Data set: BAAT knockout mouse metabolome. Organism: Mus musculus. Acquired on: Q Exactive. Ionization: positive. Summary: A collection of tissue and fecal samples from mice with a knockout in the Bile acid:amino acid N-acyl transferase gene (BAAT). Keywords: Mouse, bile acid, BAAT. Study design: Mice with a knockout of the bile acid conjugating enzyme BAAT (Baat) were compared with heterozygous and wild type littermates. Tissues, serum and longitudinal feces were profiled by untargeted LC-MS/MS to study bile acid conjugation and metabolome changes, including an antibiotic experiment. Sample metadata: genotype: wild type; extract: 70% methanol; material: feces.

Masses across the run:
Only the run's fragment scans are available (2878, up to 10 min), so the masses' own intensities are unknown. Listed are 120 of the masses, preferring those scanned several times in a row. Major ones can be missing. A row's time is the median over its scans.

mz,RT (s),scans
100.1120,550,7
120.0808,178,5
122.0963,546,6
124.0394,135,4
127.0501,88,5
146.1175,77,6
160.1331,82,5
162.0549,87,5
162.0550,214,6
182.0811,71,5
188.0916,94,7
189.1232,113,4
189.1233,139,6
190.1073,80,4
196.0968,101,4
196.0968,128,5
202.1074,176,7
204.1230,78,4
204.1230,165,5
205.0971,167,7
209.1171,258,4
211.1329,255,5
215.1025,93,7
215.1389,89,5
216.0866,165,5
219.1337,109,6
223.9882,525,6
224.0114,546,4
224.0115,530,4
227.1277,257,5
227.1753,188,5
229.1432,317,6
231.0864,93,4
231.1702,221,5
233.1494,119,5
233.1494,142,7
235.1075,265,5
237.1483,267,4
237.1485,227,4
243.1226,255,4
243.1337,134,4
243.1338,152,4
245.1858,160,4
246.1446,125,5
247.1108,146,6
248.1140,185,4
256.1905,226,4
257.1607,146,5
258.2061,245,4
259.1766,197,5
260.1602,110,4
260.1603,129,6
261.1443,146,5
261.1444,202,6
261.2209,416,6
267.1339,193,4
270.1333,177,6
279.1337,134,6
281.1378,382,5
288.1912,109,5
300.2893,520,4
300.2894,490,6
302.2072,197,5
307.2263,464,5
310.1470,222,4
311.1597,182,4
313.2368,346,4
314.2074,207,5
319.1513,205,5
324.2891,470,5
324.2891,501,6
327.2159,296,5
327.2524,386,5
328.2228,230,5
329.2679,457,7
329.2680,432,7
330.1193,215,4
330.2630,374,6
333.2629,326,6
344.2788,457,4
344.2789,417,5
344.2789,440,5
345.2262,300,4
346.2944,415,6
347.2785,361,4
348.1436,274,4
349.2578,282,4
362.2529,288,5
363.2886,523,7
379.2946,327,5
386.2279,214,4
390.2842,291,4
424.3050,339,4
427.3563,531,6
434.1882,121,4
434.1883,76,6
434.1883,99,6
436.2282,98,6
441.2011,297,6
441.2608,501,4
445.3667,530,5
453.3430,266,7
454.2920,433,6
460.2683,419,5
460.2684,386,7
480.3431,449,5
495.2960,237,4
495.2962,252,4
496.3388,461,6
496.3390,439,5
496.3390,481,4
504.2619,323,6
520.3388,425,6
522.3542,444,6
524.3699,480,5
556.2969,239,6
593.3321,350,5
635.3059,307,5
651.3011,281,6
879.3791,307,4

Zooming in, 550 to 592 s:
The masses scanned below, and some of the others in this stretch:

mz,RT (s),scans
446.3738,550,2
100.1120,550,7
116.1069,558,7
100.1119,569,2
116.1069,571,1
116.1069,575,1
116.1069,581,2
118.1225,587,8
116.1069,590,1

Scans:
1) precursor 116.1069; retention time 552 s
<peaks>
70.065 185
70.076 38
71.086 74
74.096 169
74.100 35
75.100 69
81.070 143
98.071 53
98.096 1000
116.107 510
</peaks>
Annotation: Composition C6H14NO+; not identified further. Confidence 1.00. Likely class: Organooxygen compounds.
Annotated peaks: 70.065: C4H8N+ (loss of C2H6O) | 71.086: C5H11+ (loss of CH3NO) | 74.096: C4H12N+ (loss of C2H2O) | 81.070: C6H9+ (loss of H2O + NH3) | 98.096: C6H12N+ (loss of H2O) | 116.107: precursor

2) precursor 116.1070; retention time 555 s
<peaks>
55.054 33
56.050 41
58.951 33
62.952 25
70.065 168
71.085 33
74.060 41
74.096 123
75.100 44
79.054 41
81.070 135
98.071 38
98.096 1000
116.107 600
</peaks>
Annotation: Composition C6H14NO+; not identified further. Confidence 1.00. Likely class: Organooxygen compounds.
Annotated peaks: 56.050: C3H6N+ (loss of C3H8O) | 70.065: C4H8N+ (loss of C2H6O) | 74.060: C3H8NO+ (loss of C3H6) | 74.096: C4H12N+ (loss of C2H2O) | 81.070: C6H9+ (loss of H2O + NH3) | 98.096: C6H12N+ (loss of H2O) | 116.107: precursor

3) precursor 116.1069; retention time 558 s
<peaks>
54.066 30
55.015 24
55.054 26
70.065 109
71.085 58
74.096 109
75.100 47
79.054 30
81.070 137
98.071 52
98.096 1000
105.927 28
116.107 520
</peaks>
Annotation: Composition C6H14NO+; not identified further. Confidence 1.00. Likely class: Organooxygen compounds.
Annotated peaks: 70.065: C4H8N+ (loss of C2H6O) | 71.085: C5H11+ (loss of CH3NO) | 74.096: C4H12N+ (loss of C2H2O) | 81.070: C6H9+ (loss of H2O + NH3) | 98.096: C6H12N+ (loss of H2O) | 116.107: precursor

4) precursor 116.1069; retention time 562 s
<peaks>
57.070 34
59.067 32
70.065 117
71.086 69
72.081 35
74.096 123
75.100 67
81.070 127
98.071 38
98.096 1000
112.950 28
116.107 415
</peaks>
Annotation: Composition C6H14NO+; not identified further. Confidence 1.00. Likely class: Organooxygen compounds.
Annotated peaks: 70.065: C4H8N+ (loss of C2H6O) | 71.086: C5H11+ (loss of CH3NO) | 74.096: C4H12N+ (loss of C2H2O) | 81.070: C6H9+ (loss of H2O + NH3) | 98.096: C6H12N+ (loss of H2O) | 116.107: precursor

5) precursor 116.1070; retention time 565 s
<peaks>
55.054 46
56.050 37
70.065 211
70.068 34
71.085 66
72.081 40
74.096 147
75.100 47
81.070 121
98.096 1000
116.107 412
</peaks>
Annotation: Composition C6H14NO+; not identified further. Confidence 1.00.
Annotated peaks: 55.054: C4H7+ (loss of C2H7NO) | 70.065: C4H8N+ (loss of C2H6O) | 71.085: C5H11+ (loss of CH3NO) | 74.096: C4H12N+ (loss of C2H2O) | 81.070: C6H9+ (loss of H2O + NH3) | 98.096: C6H12N+ (loss of H2O) | 116.107: precursor

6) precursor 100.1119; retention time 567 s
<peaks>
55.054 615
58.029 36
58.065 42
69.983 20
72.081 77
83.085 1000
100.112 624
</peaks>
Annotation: Composition C6H14N+; not identified further. Confidence 1.00. Likely class: Organonitrogen compounds.
Annotated peaks: 55.054: C4H7+ (loss of C2H7N) | 58.065: C3H8N+ (loss of C3H6) | 72.081: C4H10N+ (loss of C2H4) | 83.085: C6H11+ (loss of NH3) | 100.112: precursor

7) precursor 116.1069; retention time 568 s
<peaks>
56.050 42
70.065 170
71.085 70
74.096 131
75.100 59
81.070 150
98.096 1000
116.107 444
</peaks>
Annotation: Composition C6H14NO+; not identified further. Confidence 1.00. Likely class: Organooxygen compounds.
Annotated peaks: 56.050: C3H6N+ (loss of C3H8O) | 70.065: C4H8N+ (loss of C2H6O) | 71.085: C5H11+ (loss of CH3NO) | 74.096: C4H12N+ (loss of C2H2O) | 81.070: C6H9+ (loss of H2O + NH3) | 98.096: C6H12N+ (loss of H2O) | 116.107: precursor

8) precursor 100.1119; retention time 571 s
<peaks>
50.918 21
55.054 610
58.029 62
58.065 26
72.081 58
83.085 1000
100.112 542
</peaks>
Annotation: Composition C6H14N+; not identified further. Confidence 1.00. Likely class: Organonitrogen compounds.
Annotated peaks: 55.054: C4H7+ (loss of C2H7N) | 72.081: C4H10N+ (loss of C2H4) | 83.085: C6H11+ (loss of NH3) | 100.112: precursor

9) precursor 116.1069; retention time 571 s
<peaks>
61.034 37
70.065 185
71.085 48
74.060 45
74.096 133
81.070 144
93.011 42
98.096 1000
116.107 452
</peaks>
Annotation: Composition C6H14NO+; not identified further. Confidence 1.00.
Annotated peaks: 70.065: C4H8N+ (loss of C2H6O) | 71.085: C5H11+ (loss of CH3NO) | 74.060: C3H8NO+ (loss of C3H6) | 74.096: C4H12N+ (loss of C2H2O) | 81.070: C6H9+ (loss of H2O + NH3) | 98.096: C6H12N+ (loss of H2O) | 116.107: precursor

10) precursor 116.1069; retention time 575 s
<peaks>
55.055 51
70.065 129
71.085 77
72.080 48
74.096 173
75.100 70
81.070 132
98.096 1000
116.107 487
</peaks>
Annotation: Composition C6H14NO+; not identified further. Confidence 1.00. Likely class: Organooxygen compounds.
Annotated peaks: 55.055: C4H7+ (loss of C2H7NO) | 70.065: C4H8N+ (loss of C2H6O) | 71.085: C5H11+ (loss of CH3NO) | 72.080: C4H10N+ (loss of C2H4O) | 74.096: C4H12N+ (loss of C2H2O) | 81.070: C6H9+ (loss of H2O + NH3) | 98.096: C6H12N+ (loss of H2O) | 116.107: precursor

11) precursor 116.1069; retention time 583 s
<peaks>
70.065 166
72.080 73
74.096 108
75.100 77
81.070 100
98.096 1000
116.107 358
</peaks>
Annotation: Composition C6H14NO+; not identified further. Confidence 1.00.
Annotated peaks: 70.065: C4H8N+ (loss of C2H6O) | 72.080: C4H10N+ (loss of C2H4O) | 74.096: C4H12N+ (loss of C2H2O) | 81.070: C6H9+ (loss of H2O + NH3) | 98.096: C6H12N+ (loss of H2O) | 116.107: precursor

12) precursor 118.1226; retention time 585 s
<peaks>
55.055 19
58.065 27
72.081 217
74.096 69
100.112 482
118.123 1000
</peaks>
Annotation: Best structure, with high confidence: N,N-Diethylethanolamine, CCN(CC)CCO (C6H15NO, [M+H]+). Confidence 0.95. Likely class: Organonitrogen compounds.
Annotated peaks: 55.055: C4H7+ | 58.065: C3H8N+ (loss of C3H8O) | 72.081: C4H10N+ (loss of C2H6O) | 74.096: C4H12N+ (loss of C2H4O) | 100.112: C6H14N+ (loss of H2O) | 118.123: precursor
Ranked candidates for C6H15NO [M+H]+: N,N-Diethylethanolamine, CCN(CC)CCO, p=0.95 | not listed, p=0.05

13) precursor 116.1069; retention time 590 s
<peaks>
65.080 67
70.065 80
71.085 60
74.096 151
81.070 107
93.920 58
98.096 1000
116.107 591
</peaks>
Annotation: Composition C6H14NO+; not identified further. Confidence 1.00.
Annotated peaks: 70.065: C4H8N+ (loss of C2H6O) | 71.085: C5H11+ (loss of CH3NO) | 74.096: C4H12N+ (loss of C2H2O) | 81.070: C6H9+ (loss of H2O + NH3) | 98.096: C6H12N+ (loss of H2O) | 116.107: precursor

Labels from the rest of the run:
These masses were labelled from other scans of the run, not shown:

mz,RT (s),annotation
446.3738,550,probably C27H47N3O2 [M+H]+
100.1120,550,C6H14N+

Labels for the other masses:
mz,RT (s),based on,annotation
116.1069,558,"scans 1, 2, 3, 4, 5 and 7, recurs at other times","C6H14NO+ (perhaps background, or a peak's tail)"
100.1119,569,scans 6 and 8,C6H14N+
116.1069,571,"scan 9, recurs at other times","C6H14NO+ (perhaps background, or a peak's tail)"
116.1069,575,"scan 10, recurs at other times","C6H14NO+ (perhaps background, or a peak's tail)"
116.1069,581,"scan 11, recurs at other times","C6H14NO+ (perhaps background, or a peak's tail)"
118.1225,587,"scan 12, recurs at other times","N,N-Diethylethanolamine, C6H15NO [M+H]+, usually a lab contaminant (perhaps background, or a peak's tail)"
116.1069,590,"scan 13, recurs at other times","C6H14NO+ (perhaps background, or a peak's tail)"